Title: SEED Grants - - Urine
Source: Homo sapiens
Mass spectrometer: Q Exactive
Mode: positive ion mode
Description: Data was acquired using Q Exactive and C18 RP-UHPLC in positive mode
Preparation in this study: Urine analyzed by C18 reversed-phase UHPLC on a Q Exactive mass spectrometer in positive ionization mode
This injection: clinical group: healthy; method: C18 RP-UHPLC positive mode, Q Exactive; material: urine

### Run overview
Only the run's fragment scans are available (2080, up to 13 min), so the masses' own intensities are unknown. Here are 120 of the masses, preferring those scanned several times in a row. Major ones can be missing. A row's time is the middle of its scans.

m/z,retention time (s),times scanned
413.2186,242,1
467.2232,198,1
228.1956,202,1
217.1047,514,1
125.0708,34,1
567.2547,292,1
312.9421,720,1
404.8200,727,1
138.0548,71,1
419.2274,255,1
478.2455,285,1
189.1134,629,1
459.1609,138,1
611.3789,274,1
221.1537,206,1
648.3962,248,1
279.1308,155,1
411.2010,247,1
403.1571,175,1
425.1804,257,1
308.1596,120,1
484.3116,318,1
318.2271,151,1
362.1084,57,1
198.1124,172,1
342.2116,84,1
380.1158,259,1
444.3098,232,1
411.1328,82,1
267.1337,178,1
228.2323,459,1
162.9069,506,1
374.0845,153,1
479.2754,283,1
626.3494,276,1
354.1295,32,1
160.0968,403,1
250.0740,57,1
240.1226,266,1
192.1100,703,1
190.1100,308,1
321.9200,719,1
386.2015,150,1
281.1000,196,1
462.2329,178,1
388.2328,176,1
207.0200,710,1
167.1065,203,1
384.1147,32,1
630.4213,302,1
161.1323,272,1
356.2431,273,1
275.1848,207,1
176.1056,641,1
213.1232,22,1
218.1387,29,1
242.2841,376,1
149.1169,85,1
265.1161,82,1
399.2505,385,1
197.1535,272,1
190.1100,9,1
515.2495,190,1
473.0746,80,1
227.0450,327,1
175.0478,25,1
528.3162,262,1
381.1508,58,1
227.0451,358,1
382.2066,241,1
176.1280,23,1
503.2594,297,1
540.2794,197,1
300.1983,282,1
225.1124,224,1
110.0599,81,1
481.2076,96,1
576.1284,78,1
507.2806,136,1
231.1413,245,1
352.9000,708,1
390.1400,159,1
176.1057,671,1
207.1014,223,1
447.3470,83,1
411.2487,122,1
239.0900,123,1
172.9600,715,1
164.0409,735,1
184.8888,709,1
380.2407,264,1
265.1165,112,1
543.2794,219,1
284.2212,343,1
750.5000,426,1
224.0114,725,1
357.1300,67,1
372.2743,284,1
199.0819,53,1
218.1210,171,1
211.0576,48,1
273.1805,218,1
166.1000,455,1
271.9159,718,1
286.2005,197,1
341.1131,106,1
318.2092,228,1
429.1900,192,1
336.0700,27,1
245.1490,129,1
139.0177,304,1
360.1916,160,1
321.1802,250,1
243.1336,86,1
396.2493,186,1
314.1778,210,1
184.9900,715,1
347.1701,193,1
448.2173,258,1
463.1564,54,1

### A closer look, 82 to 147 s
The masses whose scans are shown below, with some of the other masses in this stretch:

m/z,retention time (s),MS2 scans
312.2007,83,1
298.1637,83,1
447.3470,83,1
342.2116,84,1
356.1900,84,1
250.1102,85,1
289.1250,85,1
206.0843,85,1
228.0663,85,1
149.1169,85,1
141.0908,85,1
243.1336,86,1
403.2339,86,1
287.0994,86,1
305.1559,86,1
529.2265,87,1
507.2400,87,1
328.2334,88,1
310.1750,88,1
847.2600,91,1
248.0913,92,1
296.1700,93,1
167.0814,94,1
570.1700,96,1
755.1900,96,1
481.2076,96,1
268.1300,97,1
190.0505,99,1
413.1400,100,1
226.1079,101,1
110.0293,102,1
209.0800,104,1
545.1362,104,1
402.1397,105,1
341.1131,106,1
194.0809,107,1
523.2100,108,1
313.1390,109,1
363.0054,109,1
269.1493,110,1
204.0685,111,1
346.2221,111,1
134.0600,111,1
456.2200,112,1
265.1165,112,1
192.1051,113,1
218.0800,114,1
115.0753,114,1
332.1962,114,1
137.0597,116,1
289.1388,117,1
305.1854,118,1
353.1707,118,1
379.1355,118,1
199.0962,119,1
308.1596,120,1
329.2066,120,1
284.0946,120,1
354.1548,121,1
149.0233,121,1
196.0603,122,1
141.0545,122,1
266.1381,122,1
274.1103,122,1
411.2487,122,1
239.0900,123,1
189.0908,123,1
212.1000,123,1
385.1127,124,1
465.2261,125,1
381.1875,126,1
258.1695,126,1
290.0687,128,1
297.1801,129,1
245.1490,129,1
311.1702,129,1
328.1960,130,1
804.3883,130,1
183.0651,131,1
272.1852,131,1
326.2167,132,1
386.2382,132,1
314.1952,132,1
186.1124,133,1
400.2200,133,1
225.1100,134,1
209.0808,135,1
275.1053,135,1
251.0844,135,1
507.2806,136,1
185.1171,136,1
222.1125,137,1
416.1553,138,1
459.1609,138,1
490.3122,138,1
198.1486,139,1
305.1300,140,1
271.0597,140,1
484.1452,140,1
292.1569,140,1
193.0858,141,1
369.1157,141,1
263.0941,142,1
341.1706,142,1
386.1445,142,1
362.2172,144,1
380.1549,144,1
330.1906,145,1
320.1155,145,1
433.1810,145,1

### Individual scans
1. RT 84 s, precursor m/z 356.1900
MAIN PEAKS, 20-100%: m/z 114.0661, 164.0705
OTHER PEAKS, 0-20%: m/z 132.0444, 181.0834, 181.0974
Ion formula probably C14H30NO9+. A better scan would help confirm this.

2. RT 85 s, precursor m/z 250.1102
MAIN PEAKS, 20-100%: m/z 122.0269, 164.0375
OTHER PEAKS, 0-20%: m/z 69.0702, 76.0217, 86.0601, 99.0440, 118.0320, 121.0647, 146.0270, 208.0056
Likely formula C10H19NO4S ([M+H]+, ion C10H20NO4S+).
Assigned peaks:
164.0375 = C5H10NO3S+ (loss of C5H10O)
146.0270 = C5H8NO2S+
122.0269 = C3H8NO2S+
121.0647 = C8H9O+
118.0320 = C4H8NOS+
99.0440 = C5H7O2+
86.0601 = C4H8NO+
76.0217 = C2H6NS+
69.0702 = C5H9+
Structure candidates for C10H19NO4S [M+H]+, most likely first:
N-acetylfelinine*, CC(=O)NC(CSC(C)(C)CCO)C(=O)O 0.18
none of these 0.82

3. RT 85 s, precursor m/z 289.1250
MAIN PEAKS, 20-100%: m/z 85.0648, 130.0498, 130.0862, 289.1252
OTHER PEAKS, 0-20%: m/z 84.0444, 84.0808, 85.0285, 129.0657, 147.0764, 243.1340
Fragments with one fitting formula: 129.0657 C5H9N2O2+, 85.0648 C5H9O+, 85.0285 C4H5O2+, 84.0808 C5H10N+, 84.0444 C4H6NO+. Commonly read as 84.0808 (lysine or pipecolate immonium), 84.0444 (glutamate or glutamine fragment), though other structures fit. No formula scored well. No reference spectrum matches.

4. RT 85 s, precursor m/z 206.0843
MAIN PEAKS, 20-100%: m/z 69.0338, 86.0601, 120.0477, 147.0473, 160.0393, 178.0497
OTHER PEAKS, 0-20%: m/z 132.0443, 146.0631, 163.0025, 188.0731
Likely formula C8H15NO3S ([M+H]+, ion C8H16NO3S+).
Assigned peaks:
188.0731 = C8H14NO2S+ (loss of H2O)
147.0473 = C6H11O2S+ (loss of C2H5NO)
146.0631 = C6H12NOS+ (loss of C2H4O2)
120.0477 = C4H10NOS+ (loss of C4H6O2)
86.0601 = C4H8NO+
69.0338 = C4H5O+

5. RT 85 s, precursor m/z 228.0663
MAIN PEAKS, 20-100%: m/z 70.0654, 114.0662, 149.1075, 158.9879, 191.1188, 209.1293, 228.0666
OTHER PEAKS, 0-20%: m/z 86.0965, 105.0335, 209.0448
Appears at about the same time as scan 4, and the two masses fit one molecule, C8H15NO3S, as [M+H]+ there and [M+Na]+ here. That would make the ion C8H15NNaO3S+.

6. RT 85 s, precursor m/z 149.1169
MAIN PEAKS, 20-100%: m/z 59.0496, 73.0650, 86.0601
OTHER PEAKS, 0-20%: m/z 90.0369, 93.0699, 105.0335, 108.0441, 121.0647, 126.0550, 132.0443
Likely formula C7H16O3 ([M+H]+, ion C7H17O3+). Likely class: Organooxygen compounds.
Assigned peaks:
73.0650 = C4H9O+ (loss of C3H8O2)
59.0496 = C3H7O+ (loss of C4H10O2)

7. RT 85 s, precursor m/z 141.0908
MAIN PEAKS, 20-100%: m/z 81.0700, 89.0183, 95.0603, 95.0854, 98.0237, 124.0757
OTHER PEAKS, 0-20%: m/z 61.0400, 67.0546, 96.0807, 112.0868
Likely formula C8H12O2 ([M+H]+, ion C8H13O2+).

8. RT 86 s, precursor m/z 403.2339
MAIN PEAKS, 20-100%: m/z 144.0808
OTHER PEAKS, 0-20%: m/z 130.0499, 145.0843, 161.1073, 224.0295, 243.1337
Ion formula probably C21H31N4O4+.
Assigned peaks:
243.1337 = C11H19N2O4+
161.1073 = C10H13N2+
144.0808 = C10H10N+
130.0499 = C5H8NO3+

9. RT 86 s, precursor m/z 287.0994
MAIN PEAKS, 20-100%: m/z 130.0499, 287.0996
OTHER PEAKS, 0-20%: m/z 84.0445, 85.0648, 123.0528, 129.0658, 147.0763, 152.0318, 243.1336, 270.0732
Tentatively Phenylacetylglutamine, NC(=O)CCC(NC(=O)Cc1ccccc1)C(=O)O (C13H16N2O4, [M+Na]+). Likely class: Carboxylic acids and derivatives.
Assigned peaks:
287.0996 = precursor
270.0732 = C13H13NNaO4+ (loss of NH3)
152.0318 = C5H7NNaO3+
147.0763 = C5H11N2O3+
130.0499 = C5H8NO3+
129.0658 = C5H9N2O2+
123.0528 = C4H8N2NaO+
85.0648 = C5H9O+
84.0445 = C4H6NO+
Structure candidates for C13H16N2O4 [M+Na]+, most likely first:
Phenylacetylglutamine, NC(=O)CCC(NC(=O)Cc1ccccc1)C(=O)O 0.65
none of these 0.35

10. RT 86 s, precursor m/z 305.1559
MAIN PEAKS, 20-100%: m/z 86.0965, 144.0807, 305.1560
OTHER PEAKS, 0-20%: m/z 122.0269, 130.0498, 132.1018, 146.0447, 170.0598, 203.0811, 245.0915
Fragments with one fitting formula: 86.0965 C5H12N+. Commonly read as 86.0965 (leucine or isoleucine immonium), though other structures fit. No formula scored well. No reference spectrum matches.

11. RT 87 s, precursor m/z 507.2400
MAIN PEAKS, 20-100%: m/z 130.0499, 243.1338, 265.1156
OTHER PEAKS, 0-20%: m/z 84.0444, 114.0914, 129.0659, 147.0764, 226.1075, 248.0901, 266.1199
Ion formula probably C22H36N4NaO8+. Likely class: Carboxylic acids and derivatives. Another ion of the same compound would help confirm this.
Assigned peaks:
265.1156 = C11H18N2NaO4+
248.0901 = C11H15NNaO4+
243.1338 = C11H19N2O4+
226.1075 = C11H16NO4+
147.0764 = C5H11N2O3+
130.0499 = C5H8NO3+
129.0659 = C5H9N2O2+
114.0914 = C6H12NO+
84.0444 = C4H6NO+

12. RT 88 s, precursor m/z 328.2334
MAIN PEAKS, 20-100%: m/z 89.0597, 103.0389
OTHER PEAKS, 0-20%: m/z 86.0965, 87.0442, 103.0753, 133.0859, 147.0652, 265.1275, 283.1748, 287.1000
Ion formula probably C14H34NO7+. A better scan would help confirm this.
Assigned peaks:
283.1748 = C12H27O7+ (loss of C2H7N)
147.0652 = C6H11O4+
133.0859 = C6H13O3+
103.0753 = C5H11O2+
103.0389 = C4H7O3+
89.0597 = C4H9O2+
87.0442 = C4H7O2+
Structure candidates for C14H30O7 [M+NH4]+, most likely first:
CCOCCOCCOCCOCCOCCOCCO 0.24
none of these 0.76

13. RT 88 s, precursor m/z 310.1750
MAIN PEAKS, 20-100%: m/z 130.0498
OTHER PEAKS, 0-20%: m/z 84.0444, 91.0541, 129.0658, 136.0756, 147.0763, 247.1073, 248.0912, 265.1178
Ion formula probably C15H24N3O4+. Likely class: Carboxylic acids and derivatives.
Assigned peaks:
265.1178 = C13H17N2O4+ (loss of C2H7N)
247.1073 = C13H15N2O3+
147.0763 = C5H11N2O3+
136.0756 = C8H10NO+
130.0498 = C5H8NO3+
129.0658 = C5H9N2O2+
91.0541 = C7H7+
84.0444 = C4H6NO+

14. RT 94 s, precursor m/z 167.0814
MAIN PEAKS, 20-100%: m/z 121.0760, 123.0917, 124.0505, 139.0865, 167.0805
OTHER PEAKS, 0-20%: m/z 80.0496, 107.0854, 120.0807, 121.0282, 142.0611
Likely formula C8H10N2O2 ([M+H]+, ion C8H11N2O2+).
Assigned peaks:
167.0805 = precursor
139.0865 = C7H11N2O+ (loss of CO)
123.0917 = C7H11N2+ (loss of CO2)
121.0760 = C7H9N2+ (loss of CH2O2)
121.0282 = C7H5O2+ (loss of CH6N2)
80.0496 = C5H6N+ (loss of C3H5NO2)

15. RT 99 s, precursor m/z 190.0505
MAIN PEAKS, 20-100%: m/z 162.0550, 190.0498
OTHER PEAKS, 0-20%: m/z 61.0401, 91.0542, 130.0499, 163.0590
Likely formula C10H7NO3 ([M+H]+, ion C10H8NO3+).
Assigned peaks:
190.0498 = precursor
162.0550 = C9H8NO2+ (loss of CO)
91.0542 = C7H7+ (loss of C3HNO3)
Structure candidates for C10H7NO3 [M+H]+, most likely first:
Kynurenic acid, O=C(O)c1cc(=O)c2ccccc2[nH]1 0.36
8-hydroxy-2-quinolinecarboxylic acid, O=C(O)c1ccc2cccc(O)c2n1 0.04
none of these 0.60

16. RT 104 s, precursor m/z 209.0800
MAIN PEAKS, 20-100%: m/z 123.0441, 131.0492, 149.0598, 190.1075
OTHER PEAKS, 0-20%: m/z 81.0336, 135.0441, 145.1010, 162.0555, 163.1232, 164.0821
Ion formula probably C11H13O4+.
Assigned peaks:
149.0598 = C9H9O2+ (loss of C2H4O2)
135.0441 = C8H7O2+ (loss of C3H6O2)
131.0492 = C9H7O+ (loss of C2H6O3)
123.0441 = C7H7O2+ (loss of C4H6O2)
81.0336 = C5H5O+

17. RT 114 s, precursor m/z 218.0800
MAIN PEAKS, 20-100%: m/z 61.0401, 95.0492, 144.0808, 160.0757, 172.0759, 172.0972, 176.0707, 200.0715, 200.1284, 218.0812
The ion is C12H12NO3+.
Assigned peaks:
218.0812 = precursor
200.0715 = C12H10NO2+ (loss of H2O)
176.0707 = C10H10NO2+ (loss of C2H2O)
172.0759 = C11H10NO+ (loss of CH2O2)
160.0757 = C10H10NO+ (loss of C2H2O2)
144.0808 = C10H10N+ (loss of C2H2O3)
95.0492 = C6H7O+

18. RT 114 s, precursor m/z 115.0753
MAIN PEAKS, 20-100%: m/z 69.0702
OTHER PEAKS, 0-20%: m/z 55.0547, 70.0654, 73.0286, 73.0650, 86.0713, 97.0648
The ion is C6H11O2+. Likely class: Lactones. May be an in-source fragment.
Assigned peaks:
97.0648 = C6H9O+ (loss of H2O)
73.0650 = C4H9O+ (loss of C2H2O)
73.0286 = C3H5O2+ (loss of C3H6)
69.0702 = C5H9+ (loss of CH2O2)
55.0547 = C4H7+ (loss of C2H4O2)

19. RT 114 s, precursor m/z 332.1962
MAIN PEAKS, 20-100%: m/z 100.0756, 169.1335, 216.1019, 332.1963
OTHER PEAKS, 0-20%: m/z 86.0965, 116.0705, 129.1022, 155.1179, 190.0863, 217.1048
Likely formula C18H25N3O3 ([M+H]+, ion C18H26N3O3+).
Assigned peaks:
332.1963 = precursor
216.1019 = C13H14NO2+
190.0863 = C11H12NO2+
169.1335 = C9H17N2O+
155.1179 = C8H15N2O+
129.1022 = C6H13N2O+
116.0705 = C5H10NO2+
100.0756 = C5H10NO+
86.0965 = C5H12N+

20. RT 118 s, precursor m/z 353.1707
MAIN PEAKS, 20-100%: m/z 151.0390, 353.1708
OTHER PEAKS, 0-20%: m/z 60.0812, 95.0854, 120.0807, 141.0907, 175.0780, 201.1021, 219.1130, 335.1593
C17H25N2O6+ fits the precursor's mass; [M+H]+ of C17H24N2O6. Structure not assigned.
Assigned peaks:
353.1708 = precursor
335.1593 = C17H23N2O5+ (loss of H2O)
219.1130 = C12H15N2O2+
201.1021 = C12H13N2O+
151.0390 = C8H7O3+
141.0907 = C8H13O2+
120.0807 = C8H10N+
95.0854 = C7H11+
60.0812 = C3H10N+

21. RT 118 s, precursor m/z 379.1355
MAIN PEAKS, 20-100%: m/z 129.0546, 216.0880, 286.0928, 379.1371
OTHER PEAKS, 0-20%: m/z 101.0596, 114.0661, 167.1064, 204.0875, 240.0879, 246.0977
Likely formula C15H18N6O6 ([M+H]+, ion C15H19N6O6+).
Assigned peaks:
379.1371 = precursor
286.0928 = C13H12N5O3+ (loss of C2H7NO3)
240.0879 = C12H10N5O+
216.0880 = C10H10N5O+
167.1064 = C10H15O2+
129.0546 = C6H9O3+
114.0661 = C4H8N3O+
101.0596 = C5H9O2+
Structure candidates for C15H18N6O6 [M+H]+, most likely first:
COC(=O)NC(C(=O)O)C(O)Cc1c(C)nc2n(C)c3nc[nH]c3c(=O)n12 (in silico) 0.22
none of these 0.78

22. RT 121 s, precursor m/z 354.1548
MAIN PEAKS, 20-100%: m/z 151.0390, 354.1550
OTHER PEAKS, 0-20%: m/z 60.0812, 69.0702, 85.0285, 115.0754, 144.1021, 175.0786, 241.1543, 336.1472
The ion is C17H24NO7+.
Assigned peaks:
354.1550 = precursor
151.0390 = C8H7O3+
144.1021 = C7H14NO2+
115.0754 = C6H11O2+
85.0285 = C4H5O2+
69.0702 = C5H9+
60.0812 = C3H10N+

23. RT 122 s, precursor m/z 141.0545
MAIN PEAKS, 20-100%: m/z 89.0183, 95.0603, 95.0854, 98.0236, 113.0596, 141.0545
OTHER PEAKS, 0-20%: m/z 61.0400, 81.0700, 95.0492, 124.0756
Ion formula probably C7H9O3+. Much of the strong signal is not assigned to this ion.

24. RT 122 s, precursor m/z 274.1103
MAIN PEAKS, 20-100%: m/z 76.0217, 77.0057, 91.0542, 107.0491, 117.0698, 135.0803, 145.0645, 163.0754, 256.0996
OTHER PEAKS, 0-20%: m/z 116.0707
Ion formula probably C12H20NO4S+.
Assigned peaks:
256.0996 = C12H18NO3S+ (loss of H2O)
163.0754 = C10H11O2+
145.0645 = C10H9O+
135.0803 = C9H11O+
117.0698 = C9H9+
116.0707 = C5H10NO2+
107.0491 = C7H7O+
91.0542 = C7H7+
77.0057 = C2H5OS+
76.0217 = C2H6NS+

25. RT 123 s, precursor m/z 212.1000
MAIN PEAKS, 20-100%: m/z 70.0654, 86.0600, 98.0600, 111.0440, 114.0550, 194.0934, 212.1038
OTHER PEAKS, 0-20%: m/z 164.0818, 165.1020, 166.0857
Likely formula C9H13N3O3 ([M+H]+, ion C9H14N3O3+).
Assigned peaks:
212.1038 = precursor
164.0818 = C8H10N3O+ (loss of CH4O2)
114.0550 = C5H8NO2+ (loss of C4H6N2O)
111.0440 = C6H7O2+
98.0600 = C5H8NO+
86.0600 = C4H8NO+
70.0654 = C4H8N+

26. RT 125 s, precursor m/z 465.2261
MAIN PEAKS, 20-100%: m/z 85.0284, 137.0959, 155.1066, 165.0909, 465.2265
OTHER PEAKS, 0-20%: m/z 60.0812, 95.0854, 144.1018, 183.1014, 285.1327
Ranked ion formulas (unconfirmed): C20H37N2O8S+ 0.53. Under C20H37N2O8S+: fragment formulas: 285.1327 C14H21O6+, 183.1014 C10H15O3+, 165.0909 C10H13O2+, 155.1066 C9H15O2+, 144.1018 C7H14NO2+, 137.0959 C9H13O+, 95.0854 C7H11+, 85.0284 C4H5O2+, 60.0812 C3H10N+. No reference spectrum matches.

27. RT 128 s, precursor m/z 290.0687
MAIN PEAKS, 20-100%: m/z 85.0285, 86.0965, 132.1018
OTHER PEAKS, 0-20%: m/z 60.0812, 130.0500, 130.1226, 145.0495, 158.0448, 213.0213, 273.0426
Ion formula probably C11H16NO6S+.
Assigned peaks:
273.0426 = C11H13O6S+ (loss of NH3)
213.0213 = C9H9O4S+ (loss of C2H7NO2)
158.0448 = C6H8NO4+
145.0495 = C6H9O4+
85.0285 = C4H5O2+

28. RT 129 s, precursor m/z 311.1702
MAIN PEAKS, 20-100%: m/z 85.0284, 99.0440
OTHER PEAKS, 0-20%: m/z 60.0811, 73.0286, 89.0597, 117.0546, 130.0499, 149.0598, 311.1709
The ion is C13H27O8+. Another ion of the same compound would help confirm this.
Assigned peaks:
311.1709 = precursor
149.0598 = C9H9O2+
117.0546 = C5H9O3+
99.0440 = C5H7O2+
89.0597 = C4H9O2+
85.0284 = C4H5O2+
73.0286 = C3H5O2+

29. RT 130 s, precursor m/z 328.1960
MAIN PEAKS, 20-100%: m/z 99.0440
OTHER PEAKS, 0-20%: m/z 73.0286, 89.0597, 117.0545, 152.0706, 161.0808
Tentatively O=C(O)CCOCCOCCOCCOCCOCCO (C13H26O8, [M+NH4]+).
Assigned peaks:
161.0808 = C7H13O4+
152.0706 = C8H10NO2+
117.0545 = C5H9O3+
99.0440 = C5H7O2+
89.0597 = C4H9O2+
73.0286 = C3H5O2+
Structure candidates for C13H26O8 [M+NH4]+, most likely first:
O=C(O)CCOCCOCCOCCOCCOCCO 0.57
none of these 0.43

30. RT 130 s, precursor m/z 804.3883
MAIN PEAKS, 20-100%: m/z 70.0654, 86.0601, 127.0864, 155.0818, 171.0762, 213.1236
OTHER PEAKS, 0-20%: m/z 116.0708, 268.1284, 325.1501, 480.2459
Fragments with one fitting formula: 171.0762 C7H11N2O3+, 155.0818 C7H11N2O2+, 127.0864 C6H11N2O+, 116.0708 C5H10NO2+, 86.0601 C4H8NO+, 70.0654 C4H8N+. Commonly read as 70.0654 (proline immonium), though other structures fit. No formula scored well. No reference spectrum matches.

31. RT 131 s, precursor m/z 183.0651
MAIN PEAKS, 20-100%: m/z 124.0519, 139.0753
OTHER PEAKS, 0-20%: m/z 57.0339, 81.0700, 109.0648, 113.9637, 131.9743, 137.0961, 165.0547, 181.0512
Likely formula C9H10O4 ([M+H]+, ion C9H11O4+).
Assigned peaks:
165.0547 = C9H9O3+ (loss of H2O)
139.0753 = C8H11O2+ (loss of CO2)
124.0519 = C7H8O2+•
109.0648 = C7H9O+ (loss of C2H2O3)
81.0700 = C6H9+
57.0339 = C3H5O+
Structure candidates for C9H10O4 [M+H]+, most likely first:
Veratric acid, COc1ccc(C(=O)O)cc1OC 0.49
none of these 0.51

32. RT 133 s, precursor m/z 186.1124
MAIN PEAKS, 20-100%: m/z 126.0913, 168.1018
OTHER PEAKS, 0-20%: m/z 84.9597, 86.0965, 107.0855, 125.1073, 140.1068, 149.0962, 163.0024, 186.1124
Likely formula C9H15NO3 ([M+H]+, ion C9H16NO3+).
Assigned peaks:
186.1124 = precursor
168.1018 = C9H14NO2+ (loss of H2O)
140.1068 = C8H14NO+ (loss of CH2O2)
126.0913 = C7H12NO+ (loss of C2H4O2)
107.0855 = C8H11+ (loss of CH5NO3)
86.0965 = C5H12N+

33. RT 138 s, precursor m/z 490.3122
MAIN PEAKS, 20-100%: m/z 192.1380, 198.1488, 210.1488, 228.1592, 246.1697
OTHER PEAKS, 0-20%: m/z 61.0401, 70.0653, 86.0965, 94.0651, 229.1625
Fragments with one fitting formula: 94.0651 C6H8N+, 86.0965 C5H12N+, 70.0653 C4H8N+. Ranked ion formulas (unconfirmed): C23H44N3O8+ 0.34. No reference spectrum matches.

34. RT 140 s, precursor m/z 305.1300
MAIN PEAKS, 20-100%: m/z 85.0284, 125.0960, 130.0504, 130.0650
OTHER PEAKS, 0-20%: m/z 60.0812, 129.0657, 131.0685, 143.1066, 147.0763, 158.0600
Fragments with one fitting formula: 147.0763 C5H11N2O3+, 130.0650 C9H8N+, 130.0504 C5H8NO3+, 129.0657 C5H9N2O2+, 125.0960 C8H13O+, 85.0284 C4H5O2+, 60.0812 C3H10N+. Commonly read as 130.0650 (indole methylene), 85.0284 (the acylcarnitine marker), though other structures fit. No formula scored well. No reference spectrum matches.

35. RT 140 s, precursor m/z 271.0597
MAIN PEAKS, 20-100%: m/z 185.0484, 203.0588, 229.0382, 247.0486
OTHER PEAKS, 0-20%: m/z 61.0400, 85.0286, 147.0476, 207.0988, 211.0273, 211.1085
Fragments with one fitting formula: 85.0286 C4H5O2+. No formula scored well. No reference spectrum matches.

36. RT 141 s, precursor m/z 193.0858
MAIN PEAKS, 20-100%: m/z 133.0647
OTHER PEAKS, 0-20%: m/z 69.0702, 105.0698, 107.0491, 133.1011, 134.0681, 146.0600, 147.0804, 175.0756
The ion is C11H13O3+.
Assigned peaks:
175.0756 = C11H11O2+ (loss of H2O)
147.0804 = C10H11O+ (loss of CH2O2)
133.0647 = C9H9O+ (loss of C2H4O2)
107.0491 = C7H7O+ (loss of C4H6O2)
105.0698 = C8H9+ (loss of C3H4O3)
69.0702 = C5H9+

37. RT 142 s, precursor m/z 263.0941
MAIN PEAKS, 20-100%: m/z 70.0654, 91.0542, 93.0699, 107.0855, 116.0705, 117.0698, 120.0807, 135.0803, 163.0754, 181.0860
Fragments with one fitting formula: 135.0803 C9H11O+, 120.0807 C8H10N+, 117.0698 C9H9+, 107.0855 C8H11+, 93.0699 C7H9+, 91.0542 C7H7+, 70.0654 C4H8N+. Commonly read as 120.0807 (phenylalanine immonium), 91.0542 (benzyl or tropylium), 70.0654 (proline immonium), though other structures fit. Ranked ion formulas (unconfirmed): C13H16N2O2P+ 0.10. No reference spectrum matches.

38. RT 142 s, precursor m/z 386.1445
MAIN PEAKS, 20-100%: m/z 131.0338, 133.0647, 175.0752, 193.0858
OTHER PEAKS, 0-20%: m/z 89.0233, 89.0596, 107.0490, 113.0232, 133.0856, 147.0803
Likely formula C17H20O9 ([M+NH4]+, ion C17H24NO9+).
Assigned peaks:
193.0858 = C11H13O3+
175.0752 = C11H11O2+
147.0803 = C10H11O+
133.0856 = C6H13O3+
133.0647 = C9H9O+
131.0338 = C5H7O4+
113.0232 = C5H5O3+
107.0490 = C7H7O+
89.0596 = C4H9O2+
89.0233 = C3H5O3+

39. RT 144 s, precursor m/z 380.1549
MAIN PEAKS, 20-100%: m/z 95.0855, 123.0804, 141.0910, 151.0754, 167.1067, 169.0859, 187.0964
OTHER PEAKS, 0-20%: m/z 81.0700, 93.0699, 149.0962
The ion is C15H26NO10+.
Assigned peaks:
187.0964 = C9H15O4+
169.0859 = C9H13O3+
167.1067 = C10H15O2+
151.0754 = C9H11O2+
149.0962 = C10H13O+
141.0910 = C8H13O2+
123.0804 = C8H11O+
95.0855 = C7H11+
93.0699 = C7H9+
81.0700 = C6H9+

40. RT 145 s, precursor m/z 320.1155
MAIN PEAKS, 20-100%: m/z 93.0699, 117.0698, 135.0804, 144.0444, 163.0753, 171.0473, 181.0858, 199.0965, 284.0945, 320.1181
Likely formula C13H21NO6S ([M+H]+, ion C13H22NO6S+).
Assigned peaks:
320.1181 = precursor
284.0945 = C13H18NO4S+ (loss of 2 H2O)
199.0965 = C10H15O4+
181.0858 = C10H13O3+
171.0473 = C8H11O2S+
163.0753 = C10H11O2+
144.0444 = C9H6NO+
135.0804 = C9H11O+
117.0698 = C9H9+
93.0699 = C7H9+

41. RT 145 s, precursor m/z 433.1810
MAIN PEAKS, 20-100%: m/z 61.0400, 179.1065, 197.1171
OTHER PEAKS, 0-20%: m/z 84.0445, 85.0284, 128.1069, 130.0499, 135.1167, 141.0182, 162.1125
C18H29N2O10+ fits the precursor's mass; [M+H]+ of C18H28N2O10. Structure not assigned.
Assigned peaks:
197.1171 = C11H17O3+
179.1065 = C11H15O2+
162.1125 = C7H16NO3+
141.0182 = C6H5O4+
135.1167 = C10H15+
130.0499 = C5H8NO3+
128.1069 = C7H14NO+
85.0284 = C4H5O2+
84.0445 = C4H6NO+

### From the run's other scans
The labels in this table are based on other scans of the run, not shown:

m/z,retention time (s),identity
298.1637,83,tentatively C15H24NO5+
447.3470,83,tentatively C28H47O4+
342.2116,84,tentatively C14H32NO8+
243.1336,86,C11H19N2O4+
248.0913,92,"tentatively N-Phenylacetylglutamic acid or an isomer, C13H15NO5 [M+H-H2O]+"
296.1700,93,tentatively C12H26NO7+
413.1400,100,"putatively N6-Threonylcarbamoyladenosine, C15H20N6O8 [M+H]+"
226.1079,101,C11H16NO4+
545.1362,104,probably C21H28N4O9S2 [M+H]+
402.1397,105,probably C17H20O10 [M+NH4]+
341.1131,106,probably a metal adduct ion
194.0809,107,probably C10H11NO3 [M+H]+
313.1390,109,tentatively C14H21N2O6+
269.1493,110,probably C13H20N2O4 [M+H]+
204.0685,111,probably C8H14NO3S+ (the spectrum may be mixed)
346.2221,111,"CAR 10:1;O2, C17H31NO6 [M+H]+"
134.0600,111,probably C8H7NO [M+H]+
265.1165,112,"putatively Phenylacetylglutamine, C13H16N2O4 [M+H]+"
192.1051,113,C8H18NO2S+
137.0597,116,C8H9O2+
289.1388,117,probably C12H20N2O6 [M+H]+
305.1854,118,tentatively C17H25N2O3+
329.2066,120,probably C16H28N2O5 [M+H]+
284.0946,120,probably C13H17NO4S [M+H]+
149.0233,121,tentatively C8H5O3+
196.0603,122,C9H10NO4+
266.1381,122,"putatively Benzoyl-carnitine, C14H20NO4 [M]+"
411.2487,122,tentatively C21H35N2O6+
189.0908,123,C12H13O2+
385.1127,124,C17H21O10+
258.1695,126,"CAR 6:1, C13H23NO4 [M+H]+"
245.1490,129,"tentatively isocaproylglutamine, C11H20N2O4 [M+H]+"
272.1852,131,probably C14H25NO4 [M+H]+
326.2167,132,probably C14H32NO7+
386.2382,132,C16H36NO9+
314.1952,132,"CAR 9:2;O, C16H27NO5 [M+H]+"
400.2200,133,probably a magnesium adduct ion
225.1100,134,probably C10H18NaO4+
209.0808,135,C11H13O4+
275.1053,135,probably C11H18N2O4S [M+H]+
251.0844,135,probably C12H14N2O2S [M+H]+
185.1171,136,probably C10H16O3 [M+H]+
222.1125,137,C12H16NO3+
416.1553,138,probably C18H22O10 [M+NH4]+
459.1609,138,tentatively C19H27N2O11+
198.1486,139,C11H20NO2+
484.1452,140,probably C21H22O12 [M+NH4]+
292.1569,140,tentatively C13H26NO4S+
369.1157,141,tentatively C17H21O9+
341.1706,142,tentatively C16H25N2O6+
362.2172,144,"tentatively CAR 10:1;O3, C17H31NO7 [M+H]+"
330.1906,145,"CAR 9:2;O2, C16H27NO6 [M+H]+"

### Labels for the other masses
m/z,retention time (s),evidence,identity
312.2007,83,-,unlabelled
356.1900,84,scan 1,tentatively C14H30NO9+
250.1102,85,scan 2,probably C10H19NO4S [M+H]+
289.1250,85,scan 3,unlabelled
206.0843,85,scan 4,probably C8H15NO3S [M+H]+
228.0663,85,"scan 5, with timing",probably [M+Na]+ of the molecule that gives 206.0843 (C8H15NO3S)
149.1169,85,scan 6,probably C7H16O3 [M+H]+
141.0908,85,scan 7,probably C8H12O2 [M+H]+
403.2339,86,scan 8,tentatively C21H31N4O4+
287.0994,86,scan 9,"tentatively Phenylacetylglutamine, C13H16N2O4 [M+Na]+"
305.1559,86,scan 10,unlabelled
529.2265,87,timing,probably [2M+H]+ of the molecule that gives 287.0994 (tentatively Phenylacetylglutamine)
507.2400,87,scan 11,tentatively C22H36N4NaO8+
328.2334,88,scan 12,tentatively C14H34NO7+
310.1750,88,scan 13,tentatively C15H24N3O4+
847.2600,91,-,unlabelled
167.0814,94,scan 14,probably C8H10N2O2 [M+H]+
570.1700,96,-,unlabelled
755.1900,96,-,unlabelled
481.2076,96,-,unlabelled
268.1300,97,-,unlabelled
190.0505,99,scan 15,probably C10H7NO3 [M+H]+
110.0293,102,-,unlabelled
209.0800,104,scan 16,tentatively C11H13O4+
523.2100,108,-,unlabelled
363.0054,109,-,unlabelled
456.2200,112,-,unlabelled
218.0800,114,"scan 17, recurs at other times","C12H12NO3+ (perhaps background, or a peak's tail)"
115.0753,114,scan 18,C6H11O2+
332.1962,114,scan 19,probably C18H25N3O3 [M+H]+
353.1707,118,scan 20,probably C17H24N2O6 [M+H]+
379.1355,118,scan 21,probably C15H18N6O6 [M+H]+
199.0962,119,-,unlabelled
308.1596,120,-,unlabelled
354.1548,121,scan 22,C17H24NO7+
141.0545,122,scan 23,tentatively C7H9O3+ (the spectrum may be mixed)
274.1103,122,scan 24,tentatively C12H20NO4S+
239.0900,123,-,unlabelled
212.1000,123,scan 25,probably C9H13N3O3 [M+H]+
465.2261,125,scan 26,unlabelled
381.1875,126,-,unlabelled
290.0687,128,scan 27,tentatively C11H16NO6S+
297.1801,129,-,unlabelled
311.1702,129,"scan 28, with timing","probably [M+H]+ of the molecule that gives 328.1960 (tentatively O=C(O)CCOCCOCCOCCOCCOCCO), usually a lab contaminant"
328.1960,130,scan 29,"tentatively O=C(O)CCOCCOCCOCCOCCOCCO, C13H26O8 [M+NH4]+, usually a lab contaminant"
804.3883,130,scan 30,unlabelled
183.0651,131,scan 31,probably C9H10O4 [M+H]+
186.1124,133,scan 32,probably C9H15NO3 [M+H]+
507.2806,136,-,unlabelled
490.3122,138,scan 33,unlabelled
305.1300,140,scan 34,unlabelled
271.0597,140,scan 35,unlabelled
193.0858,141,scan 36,C11H13O3+
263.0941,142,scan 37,unlabelled
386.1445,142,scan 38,probably C17H20O9 [M+NH4]+
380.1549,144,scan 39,C15H26NO10+
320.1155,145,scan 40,probably C13H21NO6S [M+H]+
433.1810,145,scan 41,probably C18H28N2O10 [M+H]+

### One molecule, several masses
- At 85 s, 2 masses probably come from one molecule, C8H15NO3S: 206.0843 [M+H]+ and 228.0663 [M+Na]+.
- At 86 s, 2 masses probably come from one molecule, tentatively Phenylacetylglutamine (C13H16N2O4): 287.0994 [M+Na]+ and 529.2265 [2M+H]+.
- At 130 s, 2 masses probably come from one molecule, tentatively O=C(O)CCOCCOCCOCCOCCOCCO (C13H26O8), usually a lab contaminant: 328.1960 [M+NH4]+ and 311.1702 [M+H]+.